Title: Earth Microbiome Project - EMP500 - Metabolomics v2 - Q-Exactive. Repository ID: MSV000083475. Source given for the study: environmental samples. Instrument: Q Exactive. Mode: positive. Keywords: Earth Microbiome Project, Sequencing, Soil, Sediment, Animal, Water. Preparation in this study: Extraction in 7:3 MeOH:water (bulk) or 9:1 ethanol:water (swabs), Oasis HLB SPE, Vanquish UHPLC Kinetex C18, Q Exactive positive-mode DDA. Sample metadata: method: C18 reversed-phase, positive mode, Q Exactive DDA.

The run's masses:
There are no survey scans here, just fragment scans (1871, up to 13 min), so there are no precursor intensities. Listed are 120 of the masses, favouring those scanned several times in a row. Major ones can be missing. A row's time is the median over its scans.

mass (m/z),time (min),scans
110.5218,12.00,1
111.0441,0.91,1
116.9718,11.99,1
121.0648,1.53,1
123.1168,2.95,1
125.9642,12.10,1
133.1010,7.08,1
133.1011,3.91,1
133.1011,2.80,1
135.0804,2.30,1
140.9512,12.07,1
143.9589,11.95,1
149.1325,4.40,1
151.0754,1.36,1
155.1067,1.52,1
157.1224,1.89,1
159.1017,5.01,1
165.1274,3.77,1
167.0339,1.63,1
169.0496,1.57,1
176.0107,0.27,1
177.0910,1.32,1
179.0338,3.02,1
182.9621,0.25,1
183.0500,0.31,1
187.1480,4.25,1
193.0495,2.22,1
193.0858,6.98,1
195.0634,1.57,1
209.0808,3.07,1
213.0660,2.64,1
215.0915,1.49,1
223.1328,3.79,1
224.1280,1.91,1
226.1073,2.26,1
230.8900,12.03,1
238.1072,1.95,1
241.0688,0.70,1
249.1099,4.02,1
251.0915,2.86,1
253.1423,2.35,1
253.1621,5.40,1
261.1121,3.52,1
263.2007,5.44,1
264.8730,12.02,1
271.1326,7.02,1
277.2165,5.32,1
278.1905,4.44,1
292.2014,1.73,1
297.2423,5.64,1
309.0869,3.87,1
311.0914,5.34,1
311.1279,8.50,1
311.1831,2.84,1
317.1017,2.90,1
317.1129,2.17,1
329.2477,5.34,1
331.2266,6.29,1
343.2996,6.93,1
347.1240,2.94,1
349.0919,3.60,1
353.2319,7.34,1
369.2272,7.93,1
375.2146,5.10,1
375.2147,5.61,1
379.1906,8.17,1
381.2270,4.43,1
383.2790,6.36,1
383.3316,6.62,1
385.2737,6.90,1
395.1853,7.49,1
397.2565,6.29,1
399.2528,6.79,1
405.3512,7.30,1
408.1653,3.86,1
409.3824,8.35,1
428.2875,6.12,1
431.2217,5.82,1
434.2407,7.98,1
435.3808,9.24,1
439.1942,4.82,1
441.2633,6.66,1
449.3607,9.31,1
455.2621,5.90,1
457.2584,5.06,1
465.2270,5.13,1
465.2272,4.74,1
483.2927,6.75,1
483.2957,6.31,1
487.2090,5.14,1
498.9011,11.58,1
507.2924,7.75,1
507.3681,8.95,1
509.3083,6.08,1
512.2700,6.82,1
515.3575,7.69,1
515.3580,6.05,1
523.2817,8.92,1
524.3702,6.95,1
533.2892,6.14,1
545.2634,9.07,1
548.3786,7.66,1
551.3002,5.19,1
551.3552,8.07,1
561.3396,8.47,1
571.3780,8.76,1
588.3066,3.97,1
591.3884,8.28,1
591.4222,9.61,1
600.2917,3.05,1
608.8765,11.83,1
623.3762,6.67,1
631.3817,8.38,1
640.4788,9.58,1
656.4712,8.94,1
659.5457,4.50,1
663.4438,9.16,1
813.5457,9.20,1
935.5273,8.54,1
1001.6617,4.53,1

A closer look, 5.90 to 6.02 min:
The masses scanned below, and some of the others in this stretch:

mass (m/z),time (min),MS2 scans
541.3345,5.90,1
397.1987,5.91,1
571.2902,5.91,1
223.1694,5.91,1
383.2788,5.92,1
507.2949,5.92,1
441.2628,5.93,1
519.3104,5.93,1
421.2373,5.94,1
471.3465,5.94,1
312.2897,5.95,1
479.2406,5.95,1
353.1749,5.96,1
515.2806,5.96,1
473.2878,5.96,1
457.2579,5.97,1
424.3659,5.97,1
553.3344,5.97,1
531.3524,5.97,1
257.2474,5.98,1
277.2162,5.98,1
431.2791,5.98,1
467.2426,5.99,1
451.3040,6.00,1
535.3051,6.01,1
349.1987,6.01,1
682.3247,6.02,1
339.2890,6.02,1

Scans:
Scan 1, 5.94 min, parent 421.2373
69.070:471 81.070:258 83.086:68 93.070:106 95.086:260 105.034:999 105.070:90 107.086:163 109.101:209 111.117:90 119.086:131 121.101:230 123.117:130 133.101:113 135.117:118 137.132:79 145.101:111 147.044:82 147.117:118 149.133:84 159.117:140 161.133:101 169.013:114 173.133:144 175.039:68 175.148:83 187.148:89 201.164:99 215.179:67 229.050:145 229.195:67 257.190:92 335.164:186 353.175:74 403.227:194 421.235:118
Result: Composition C27H33O4+; not identified further. Confidence 0.99.
Peaks: m/z 421.235 precursor; m/z 403.227 C27H31O3+ (loss of H2O); m/z 353.175 C22H25O4+ (loss of C5H8); m/z 335.164 C22H23O3+ (loss of C5H10O); m/z 257.190 C18H25O+ (loss of C9H8O3); m/z 229.195 C17H25+ (loss of C10H8O4); m/z 229.050 C13H9O4+ (loss of C14H24); m/z 215.179 C16H23+; m/z 201.164 C15H21+; m/z 187.148 C14H19+; m/z 175.148 C13H19+; m/z 175.039 C10H7O3+; m/z 173.133 C13H17+; m/z 161.133 C12H17+; m/z 159.117 C12H15+; m/z 149.133 C11H17+; m/z 147.117 C11H15+; m/z 147.044 C9H7O2+; m/z 145.101 C11H13+; m/z 137.132 C10H17+; m/z 135.117 C10H15+; m/z 133.101 C10H13+; m/z 123.117 C9H15+; m/z 119.086 C9H11+; m/z 111.117 C8H15+; m/z 109.101 C8H13+; m/z 107.086 C8H11+; m/z 105.070 C8H9+; m/z 105.034 C7H5O+; m/z 95.086 C7H11+; m/z 93.070 C7H9+; m/z 83.086 C6H11+; m/z 81.070 C6H9+; m/z 69.070 C5H9+

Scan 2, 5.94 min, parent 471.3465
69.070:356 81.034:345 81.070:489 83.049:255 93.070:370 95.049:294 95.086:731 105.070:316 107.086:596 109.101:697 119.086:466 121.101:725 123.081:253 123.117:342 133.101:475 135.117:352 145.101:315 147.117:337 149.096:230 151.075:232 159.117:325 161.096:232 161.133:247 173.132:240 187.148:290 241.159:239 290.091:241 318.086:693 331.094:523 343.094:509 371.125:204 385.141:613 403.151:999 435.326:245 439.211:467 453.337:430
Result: Composition C30H47O4+; not identified further. Confidence 1.00. Class: Prenol lipids.
Candidates for C30H46O4 [M+H]+, with the chance of each: enoxolone, CC1(C(=O)O)CCC2(C)CCC3(C)C(=CC(=O)C4C5(C)CCC(O)C(C)(C)C5CCC43C)C2C1 (0.07); 11-Keto-beta-boswellic acid, CC1CCC2(C)CCC3(C)C(=CC(=O)C4C5(C)CCC(O)C(C)(C(=O)O)C5CCC43C)C2C1C (0.03); not listed (0.90)
Peaks: m/z 453.337 C30H45O3+ (loss of H2O); m/z 435.326 C30H43O2+ (loss of 2 H2O); m/z 241.159 C17H21O+; m/z 187.148 C14H19+; m/z 173.132 C13H17+; m/z 161.133 C12H17+; m/z 161.096 C11H13O+; m/z 159.117 C12H15+; m/z 151.075 C9H11O2+; m/z 149.096 C10H13O+; m/z 147.117 C11H15+; m/z 145.101 C11H13+; m/z 135.117 C10H15+; m/z 133.101 C10H13+; m/z 123.117 C9H15+; m/z 123.081 C8H11O+; m/z 119.086 C9H11+; m/z 109.101 C8H13+; m/z 107.086 C8H11+; m/z 105.070 C8H9+; m/z 95.086 C7H11+; m/z 95.049 C6H7O+; m/z 93.070 C7H9+; m/z 83.049 C5H7O+; m/z 81.070 C6H9+; m/z 81.034 C5H5O+; m/z 69.070 C5H9+

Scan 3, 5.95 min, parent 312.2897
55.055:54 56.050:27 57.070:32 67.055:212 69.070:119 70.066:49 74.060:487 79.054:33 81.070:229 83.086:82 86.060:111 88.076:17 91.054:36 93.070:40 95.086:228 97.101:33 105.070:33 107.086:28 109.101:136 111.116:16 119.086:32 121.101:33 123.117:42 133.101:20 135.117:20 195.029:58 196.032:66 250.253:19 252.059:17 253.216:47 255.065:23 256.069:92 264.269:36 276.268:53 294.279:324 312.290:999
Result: Ion C19H38NO2+, likely [M+H]+ of C19H37NO2; structure open. Confidence 0.84.
Peaks: m/z 312.290 precursor; m/z 294.279 C19H36NO+ (loss of H2O); m/z 276.268 C19H34N+ (loss of 2 H2O); m/z 264.269 C18H34N+ (loss of CH4O2); m/z 253.216 C16H29O2+ (loss of C3H9N); m/z 135.117 C10H15+; m/z 133.101 C10H13+; m/z 123.117 C9H15+ (loss of C10H23NO2); m/z 119.086 C9H11+; m/z 109.101 C8H13+; m/z 107.086 C8H11+; m/z 105.070 C8H9+; m/z 97.101 C7H13+; m/z 95.086 C7H11+; m/z 93.070 C7H9+; m/z 91.054 C7H7+; m/z 86.060 C4H8NO+; m/z 83.086 C6H11+; m/z 81.070 C6H9+; m/z 79.054 C6H7+; m/z 74.060 C3H8NO+; m/z 70.066 C4H8N+; m/z 69.070 C5H9+; m/z 67.055 C5H7+; m/z 57.070 C4H9+; m/z 56.050 C3H6N+; m/z 55.055 C4H7+

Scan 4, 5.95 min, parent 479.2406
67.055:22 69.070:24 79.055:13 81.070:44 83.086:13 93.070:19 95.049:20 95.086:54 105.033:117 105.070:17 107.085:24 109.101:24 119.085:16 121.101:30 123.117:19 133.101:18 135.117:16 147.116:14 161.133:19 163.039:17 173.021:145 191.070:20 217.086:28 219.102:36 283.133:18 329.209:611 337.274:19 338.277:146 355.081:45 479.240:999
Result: Ion C27H36NaO6+, likely [M+Na]+ of C27H36O6; structure open. Confidence 0.84.
Peaks: m/z 479.240 precursor; m/z 329.209 C19H30NaO3+ (loss of C8H6O3); m/z 219.102 C13H15O3+; m/z 217.086 C13H13O3+; m/z 173.021 C8H6NaO3+; m/z 105.033 C7H5O+; m/z 95.086 C7H11+; m/z 81.070 C6H9+

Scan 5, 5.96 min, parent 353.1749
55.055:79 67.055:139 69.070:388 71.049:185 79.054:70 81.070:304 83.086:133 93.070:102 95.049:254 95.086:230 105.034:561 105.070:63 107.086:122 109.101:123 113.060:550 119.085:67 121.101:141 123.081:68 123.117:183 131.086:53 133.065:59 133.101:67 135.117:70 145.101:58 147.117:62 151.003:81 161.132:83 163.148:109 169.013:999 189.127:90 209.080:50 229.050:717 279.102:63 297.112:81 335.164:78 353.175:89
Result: Best ion formula, uncertain: C22H25O4+. Confidence 0.70.
Peaks: m/z 353.175 precursor; m/z 335.164 C22H23O3+ (loss of H2O); m/z 297.112 C18H17O4+ (loss of C4H8); m/z 279.102 C18H15O3+ (loss of C4H10O); m/z 229.050 C13H9O4+ (loss of C9H16); m/z 209.080 C11H13O4+ (loss of C11H12); m/z 189.127 C13H17O+ (loss of C9H8O3); m/z 163.148 C12H19+ (loss of C10H6O4); m/z 161.132 C12H17+ (loss of C10H8O4); m/z 147.117 C11H15+; m/z 145.101 C11H13+; m/z 135.117 C10H15+; m/z 133.101 C10H13+; m/z 133.065 C9H9O+; m/z 131.086 C10H11+; m/z 123.117 C9H15+; m/z 123.081 C8H11O+; m/z 119.085 C9H11+; m/z 113.060 C6H9O2+; m/z 109.101 C8H13+; m/z 107.086 C8H11+; m/z 105.070 C8H9+; m/z 105.034 C7H5O+; m/z 95.086 C7H11+; m/z 95.049 C6H7O+; m/z 93.070 C7H9+; m/z 83.086 C6H11+; m/z 81.070 C6H9+; m/z 79.054 C6H7+; m/z 71.049 C4H7O+; m/z 69.070 C5H9+; m/z 67.055 C5H7+; m/z 55.055 C4H7+

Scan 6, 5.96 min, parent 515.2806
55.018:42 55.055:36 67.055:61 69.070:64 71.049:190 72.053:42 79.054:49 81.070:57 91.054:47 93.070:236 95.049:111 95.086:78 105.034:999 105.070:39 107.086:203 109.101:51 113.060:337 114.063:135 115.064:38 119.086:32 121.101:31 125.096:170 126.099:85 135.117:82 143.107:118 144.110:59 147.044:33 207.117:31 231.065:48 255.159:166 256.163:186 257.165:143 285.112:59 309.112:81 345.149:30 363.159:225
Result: Composition C33H39O5+; not identified further. Confidence 0.91.
Peaks: m/z 363.159 C23H23O4+ (loss of C10H16O); m/z 309.112 C19H17O4+; m/z 285.112 C17H17O4+; m/z 255.159 C14H23O4+; m/z 231.065 C13H11O4+; m/z 143.107 C8H15O2+; m/z 135.117 C10H15+; m/z 125.096 C8H13O+; m/z 113.060 C6H9O2+; m/z 109.101 C8H13+; m/z 107.086 C8H11+; m/z 105.034 C7H5O+; m/z 95.086 C7H11+; m/z 95.049 C6H7O+; m/z 93.070 C7H9+; m/z 91.054 C7H7+; m/z 81.070 C6H9+; m/z 79.054 C6H7+; m/z 71.049 C4H7O+; m/z 69.070 C5H9+; m/z 67.055 C5H7+; m/z 55.018 C3H3O+

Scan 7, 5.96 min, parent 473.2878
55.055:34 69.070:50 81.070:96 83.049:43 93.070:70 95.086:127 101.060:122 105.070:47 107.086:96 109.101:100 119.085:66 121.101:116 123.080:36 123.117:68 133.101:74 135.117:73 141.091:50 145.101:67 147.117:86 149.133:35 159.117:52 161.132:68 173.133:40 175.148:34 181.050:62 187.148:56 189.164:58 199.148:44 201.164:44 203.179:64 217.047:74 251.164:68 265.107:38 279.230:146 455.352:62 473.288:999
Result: Best ion formula, uncertain: C26H42NaO6+. Confidence 0.53.
Peaks: m/z 473.288 precursor; m/z 279.230 C16H32NaO2+ (loss of C10H10O4); m/z 265.107 C14H17O5+; m/z 251.164 C15H23O3+; m/z 217.047 C10H10NaO4+; m/z 203.179 C15H23+; m/z 201.164 C15H21+; m/z 199.148 C15H19+; m/z 189.164 C14H21+; m/z 187.148 C14H19+; m/z 181.050 C9H9O4+; m/z 175.148 C13H19+; m/z 173.133 C13H17+; m/z 161.132 C12H17+; m/z 159.117 C12H15+; m/z 149.133 C11H17+; m/z 147.117 C11H15+; m/z 145.101 C11H13+; m/z 141.091 C8H13O2+; m/z 135.117 C10H15+; m/z 133.101 C10H13+; m/z 123.117 C9H15+; m/z 123.080 C8H11O+; m/z 119.085 C9H11+; m/z 109.101 C8H13+; m/z 107.086 C8H11+; m/z 105.070 C8H9+; m/z 101.060 C5H9O2+; m/z 95.086 C7H11+; m/z 93.070 C7H9+; m/z 83.049 C5H7O+; m/z 81.070 C6H9+; m/z 69.070 C5H9+; m/z 55.055 C4H7+

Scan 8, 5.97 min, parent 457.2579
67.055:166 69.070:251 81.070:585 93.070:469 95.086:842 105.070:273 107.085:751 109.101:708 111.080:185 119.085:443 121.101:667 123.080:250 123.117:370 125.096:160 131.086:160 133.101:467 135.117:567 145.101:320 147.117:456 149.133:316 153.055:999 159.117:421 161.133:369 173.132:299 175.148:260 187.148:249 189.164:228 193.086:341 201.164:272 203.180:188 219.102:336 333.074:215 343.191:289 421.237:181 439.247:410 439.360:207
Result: Appears at about the same time as scan 4, and the two masses fit one molecule, C27H36O6, as [M+Na]+ there and [M+H]+ here. So this ion is probably C27H37O6+.
Peaks: m/z 439.247 C27H35O5+ (loss of H2O); m/z 421.237 C27H33O4+ (loss of 2 H2O); m/z 343.191 C21H27O4+ (loss of C6H10O2); m/z 219.102 C13H15O3+; m/z 203.180 C15H23+; m/z 201.164 C15H21+; m/z 193.086 C11H13O3+; m/z 189.164 C14H21+; m/z 187.148 C14H19+; m/z 175.148 C13H19+; m/z 173.132 C13H17+; m/z 161.133 C12H17+; m/z 159.117 C12H15+; m/z 153.055 C8H9O3+; m/z 149.133 C11H17+; m/z 147.117 C11H15+; m/z 145.101 C11H13+; m/z 135.117 C10H15+; m/z 133.101 C10H13+; m/z 131.086 C10H11+; m/z 125.096 C8H13O+; m/z 123.117 C9H15+; m/z 123.080 C8H11O+; m/z 119.085 C9H11+; m/z 111.080 C7H11O+; m/z 109.101 C8H13+; m/z 107.085 C8H11+; m/z 105.070 C8H9+; m/z 95.086 C7H11+; m/z 93.070 C7H9+; m/z 81.070 C6H9+; m/z 69.070 C5H9+; m/z 67.055 C5H7+

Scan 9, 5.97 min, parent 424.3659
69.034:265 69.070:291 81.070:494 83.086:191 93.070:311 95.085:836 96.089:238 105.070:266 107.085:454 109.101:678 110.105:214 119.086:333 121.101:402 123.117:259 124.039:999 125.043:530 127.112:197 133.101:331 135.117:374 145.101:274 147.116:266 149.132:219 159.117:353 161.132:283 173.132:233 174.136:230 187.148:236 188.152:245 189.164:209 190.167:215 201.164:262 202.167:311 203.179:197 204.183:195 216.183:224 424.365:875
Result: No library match. No confident formula. Fragments with one fitting formula: 173.132 C13H17+, 161.132 C12H17+, 159.117 C12H15+, 149.132 C11H17+, 147.116 C11H15+, 145.101 C11H13+, 135.117 C10H15+, 133.101 C10H13+, 127.112 C8H15O+, 124.039 C6H6NO2+, 123.117 C9H15+, 119.086 C9H11+, 109.101 C8H13+, 107.085 C8H11+, 105.070 C8H9+, 95.085 C7H11+, 93.070 C7H9+, 83.086 C6H11+, 81.070 C6H9+, 69.070 C5H9+, 69.034 C4H5O+.

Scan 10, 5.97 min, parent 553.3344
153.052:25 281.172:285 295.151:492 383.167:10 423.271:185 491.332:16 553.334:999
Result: Ion C28H50NaO9+, likely [M+Na]+ of C28H50O9; structure open. Confidence 0.97.
Peaks: m/z 553.334 precursor; m/z 423.271 C22H40NaO6+ (loss of C6H10O3); m/z 295.151 C14H24NaO5+; m/z 281.172 C14H26NaO4+; m/z 153.052 C6H10NaO3+

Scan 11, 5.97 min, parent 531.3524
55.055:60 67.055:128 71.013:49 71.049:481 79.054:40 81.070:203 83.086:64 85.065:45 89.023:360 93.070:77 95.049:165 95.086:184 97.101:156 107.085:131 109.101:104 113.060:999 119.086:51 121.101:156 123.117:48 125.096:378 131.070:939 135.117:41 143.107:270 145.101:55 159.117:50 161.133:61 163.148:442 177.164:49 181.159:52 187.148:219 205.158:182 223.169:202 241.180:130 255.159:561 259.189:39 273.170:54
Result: Comes out with scan 10, and together they fit one molecule, C28H50O9, as [M+Na]+ there and [M+H]+ here. So this ion is probably C28H51O9+.
Peaks: m/z 273.170 C14H25O5+; m/z 255.159 C14H23O4+; m/z 241.180 C14H25O3+; m/z 223.169 C14H23O2+; m/z 205.158 C14H21O+; m/z 187.148 C14H19+; m/z 181.159 C12H21O+; m/z 177.164 C13H21+; m/z 163.148 C12H19+; m/z 161.133 C12H17+; m/z 159.117 C12H15+; m/z 145.101 C11H13+; m/z 143.107 C8H15O2+; m/z 135.117 C10H15+; m/z 131.070 C6H11O3+; m/z 125.096 C8H13O+; m/z 123.117 C9H15+; m/z 119.086 C9H11+; m/z 113.060 C6H9O2+; m/z 109.101 C8H13+; m/z 107.085 C8H11+; m/z 97.101 C7H13+; m/z 95.086 C7H11+; m/z 95.049 C6H7O+; m/z 93.070 C7H9+; m/z 89.023 C3H5O3+; m/z 85.065 C5H9O+; m/z 83.086 C6H11+; m/z 81.070 C6H9+; m/z 79.054 C6H7+; m/z 71.049 C4H7O+; m/z 71.013 C3H3O2+; m/z 67.055 C5H7+; m/z 55.055 C4H7+

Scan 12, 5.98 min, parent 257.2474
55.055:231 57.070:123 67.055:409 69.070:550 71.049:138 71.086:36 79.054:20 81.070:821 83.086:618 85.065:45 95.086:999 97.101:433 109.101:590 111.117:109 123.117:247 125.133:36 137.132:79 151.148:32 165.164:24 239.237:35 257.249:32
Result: Composition C16H33O2+; not identified further. Confidence 1.00. Class: Fatty Acyls.
Candidates for C16H32O2 [M+H]+, with the chance of each: 16-hydroxyhexadecan-2-one, CC(=O)CCCCCCCCCCCCCCO (0.09); OCCCCCCC=CCCCCCCCCO (in silico) (0.08); not listed (0.83)
Peaks: m/z 257.249 precursor; m/z 137.132 C10H17+; m/z 123.117 C9H15+; m/z 111.117 C8H15+ (loss of C8H18O2); m/z 109.101 C8H13+; m/z 97.101 C7H13+ (loss of C9H20O2); m/z 95.086 C7H11+; m/z 85.065 C5H9O+ (loss of C11H24O); m/z 83.086 C6H11+ (loss of C10H22O2); m/z 81.070 C6H9+; m/z 71.049 C4H7O+ (loss of C12H26O); m/z 69.070 C5H9+ (loss of C11H24O2); m/z 67.055 C5H7+; m/z 57.070 C4H9+; m/z 55.055 C4H7+

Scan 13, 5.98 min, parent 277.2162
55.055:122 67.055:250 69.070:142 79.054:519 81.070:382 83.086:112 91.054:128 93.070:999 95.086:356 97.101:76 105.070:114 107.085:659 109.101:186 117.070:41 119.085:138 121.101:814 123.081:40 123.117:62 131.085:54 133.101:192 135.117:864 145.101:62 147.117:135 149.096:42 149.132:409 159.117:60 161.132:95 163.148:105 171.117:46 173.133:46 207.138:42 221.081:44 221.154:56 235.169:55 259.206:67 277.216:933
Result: Composition C18H29O2+; not identified further. Confidence 1.00.
Peaks: m/z 277.216 precursor; m/z 259.206 C18H27O+ (loss of H2O); m/z 235.169 C15H23O2+ (loss of C3H6); m/z 221.154 C14H21O2+ (loss of C4H8); m/z 207.138 C13H19O2+ (loss of C5H10); m/z 173.133 C13H17+ (loss of C5H12O2); m/z 163.148 C12H19+ (loss of C6H10O2); m/z 161.132 C12H17+ (loss of C6H12O2); m/z 159.117 C12H15+ (loss of C6H14O2); m/z 149.132 C11H17+ (loss of C7H12O2); m/z 149.096 C10H13O+ (loss of C8H16O); m/z 147.117 C11H15+ (loss of C7H14O2); m/z 145.101 C11H13+ (loss of C7H16O2); m/z 135.117 C10H15+ (loss of C8H14O2); m/z 133.101 C10H13+ (loss of C8H16O2); m/z 131.085 C10H11+ (loss of C8H18O2); m/z 123.117 C9H15+ (loss of C9H14O2); m/z 123.081 C8H11O+ (loss of C10H18O); m/z 119.085 C9H11+ (loss of C9H18O2); m/z 117.070 C9H9+ (loss of C9H20O2); m/z 109.101 C8H13+ (loss of C10H16O2); m/z 107.085 C8H11+ (loss of C10H18O2); m/z 105.070 C8H9+ (loss of C10H20O2); m/z 97.101 C7H13+ (loss of C11H16O2); m/z 95.086 C7H11+ (loss of C11H18O2); m/z 93.070 C7H9+ (loss of C11H20O2); m/z 91.054 C7H7+ (loss of C11H22O2); m/z 83.086 C6H11+ (loss of C12H18O2); m/z 81.070 C6H9+ (loss of C12H20O2); m/z 79.054 C6H7+ (loss of C12H22O2); m/z 69.070 C5H9+; m/z 67.055 C5H7+; m/z 55.055 C4H7+

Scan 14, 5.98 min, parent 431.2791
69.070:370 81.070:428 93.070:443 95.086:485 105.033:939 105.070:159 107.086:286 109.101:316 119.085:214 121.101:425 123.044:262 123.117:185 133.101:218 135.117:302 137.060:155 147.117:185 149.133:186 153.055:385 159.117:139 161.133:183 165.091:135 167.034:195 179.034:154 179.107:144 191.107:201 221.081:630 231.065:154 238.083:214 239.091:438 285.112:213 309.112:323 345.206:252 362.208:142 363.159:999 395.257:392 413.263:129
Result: Ion C26H39O5+, likely [M+H]+ of C26H38O5; structure open. Confidence 0.85.
Candidates for C26H38O5 [M+H]+, with the chance of each: CC(C)=CCC1(C)C(=O)C(C(=O)C(C)C)=C(O)C2=C1OC(C)(C)C1CCC(C)(O)C1C2 (0.18); C=C(C)C1CCC(C)(O)C(C2=C(O)C(C)(CC=C(C)C)C(=O)C(C(=O)C(C)C)=C2O)C1 (0.06); not listed (0.76)
Peaks: m/z 362.208 C21H30O5+•; m/z 345.206 C21H29O4+ (loss of C5H10O); m/z 239.091 C12H15O5+ (loss of C14H24); m/z 238.083 C12H14O5+•; m/z 231.065 C13H11O4+; m/z 221.081 C12H13O4+; m/z 191.107 C12H15O2+; m/z 179.107 C11H15O2+; m/z 179.034 C9H7O4+; m/z 167.034 C8H7O4+; m/z 165.091 C10H13O2+; m/z 161.133 C12H17+; m/z 159.117 C12H15+; m/z 153.055 C8H9O3+; m/z 149.133 C11H17+; m/z 147.117 C11H15+; m/z 137.060 C8H9O2+; m/z 135.117 C10H15+; m/z 133.101 C10H13+; m/z 123.117 C9H15+; m/z 123.044 C7H7O2+; m/z 119.085 C9H11+; m/z 109.101 C8H13+; m/z 107.086 C8H11+; m/z 105.070 C8H9+; m/z 105.033 C7H5O+; m/z 95.086 C7H11+; m/z 93.070 C7H9+; m/z 81.070 C6H9+; m/z 69.070 C5H9+

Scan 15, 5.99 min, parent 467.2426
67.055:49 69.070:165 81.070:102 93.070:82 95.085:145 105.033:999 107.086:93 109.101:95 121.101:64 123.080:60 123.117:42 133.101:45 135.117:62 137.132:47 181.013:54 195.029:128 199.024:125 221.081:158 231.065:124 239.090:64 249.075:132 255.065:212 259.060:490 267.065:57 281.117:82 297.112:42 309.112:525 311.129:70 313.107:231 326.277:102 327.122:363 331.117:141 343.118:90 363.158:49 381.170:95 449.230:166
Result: Composition C28H35O6+; not identified further. Confidence 0.92.
Peaks: m/z 381.170 C23H25O5+ (loss of C5H10O); m/z 343.118 C19H19O6+ (loss of C9H16); m/z 331.117 C18H19O6+ (loss of C10H16); m/z 327.122 C19H19O5+ (loss of C9H16O); m/z 313.107 C18H17O5+ (loss of C10H18O); m/z 311.129 C19H19O4+ (loss of C9H16O2); m/z 309.112 C19H17O4+ (loss of C9H18O2); m/z 297.112 C18H17O4+ (loss of C10H18O2); m/z 281.117 C18H17O3+ (loss of C10H18O3); m/z 267.065 C16H11O4+; m/z 259.060 C14H11O5+; m/z 255.065 C15H11O4+; m/z 249.075 C13H13O5+; m/z 231.065 C13H11O4+; m/z 221.081 C12H13O4+; m/z 199.024 C8H7O6+; m/z 195.029 C9H7O5+; m/z 181.013 C8H5O5+; m/z 137.132 C10H17+; m/z 135.117 C10H15+; m/z 133.101 C10H13+; m/z 123.117 C9H15+; m/z 123.080 C8H11O+; m/z 109.101 C8H13+; m/z 107.086 C8H11+; m/z 105.033 C7H5O+; m/z 95.085 C7H11+; m/z 93.070 C7H9+; m/z 81.070 C6H9+; m/z 69.070 C5H9+; m/z 67.055 C5H7+

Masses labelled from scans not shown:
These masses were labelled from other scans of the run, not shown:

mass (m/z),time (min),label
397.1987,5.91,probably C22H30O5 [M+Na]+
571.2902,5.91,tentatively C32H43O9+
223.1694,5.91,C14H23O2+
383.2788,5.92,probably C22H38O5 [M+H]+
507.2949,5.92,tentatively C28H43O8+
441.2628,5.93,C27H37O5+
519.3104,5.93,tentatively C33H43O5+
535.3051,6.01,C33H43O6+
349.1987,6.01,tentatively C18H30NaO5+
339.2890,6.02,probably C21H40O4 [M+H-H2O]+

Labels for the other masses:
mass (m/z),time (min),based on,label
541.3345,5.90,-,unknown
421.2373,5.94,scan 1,C27H33O4+
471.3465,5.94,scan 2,C30H47O4+
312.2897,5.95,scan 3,probably C19H37NO2 [M+H]+
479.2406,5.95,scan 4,probably C27H36O6 [M+Na]+
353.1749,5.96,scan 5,tentatively C22H25O4+
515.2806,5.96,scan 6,C33H39O5+
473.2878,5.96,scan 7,tentatively C26H42NaO6+
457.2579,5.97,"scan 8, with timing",probably [M+H]+ of the molecule that gives 479.2406 (C27H36O6)
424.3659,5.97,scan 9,unknown
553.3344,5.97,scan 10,probably C28H50O9 [M+Na]+
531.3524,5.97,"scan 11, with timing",probably [M+H]+ of the molecule that gives 553.3344 (C28H50O9)
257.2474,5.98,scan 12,C16H33O2+
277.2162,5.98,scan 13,C18H29O2+
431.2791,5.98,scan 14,probably C26H38O5 [M+H]+
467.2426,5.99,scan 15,C28H35O6+
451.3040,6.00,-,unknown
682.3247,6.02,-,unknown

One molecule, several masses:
- At 5.95 min, 2 masses probably come from one molecule, C27H36O6: 479.2406 [M+Na]+ and 457.2579 [M+H]+.
- At 5.97 min, 2 masses probably come from one molecule, C28H50O9: 553.3344 [M+Na]+ and 531.3524 [M+H]+.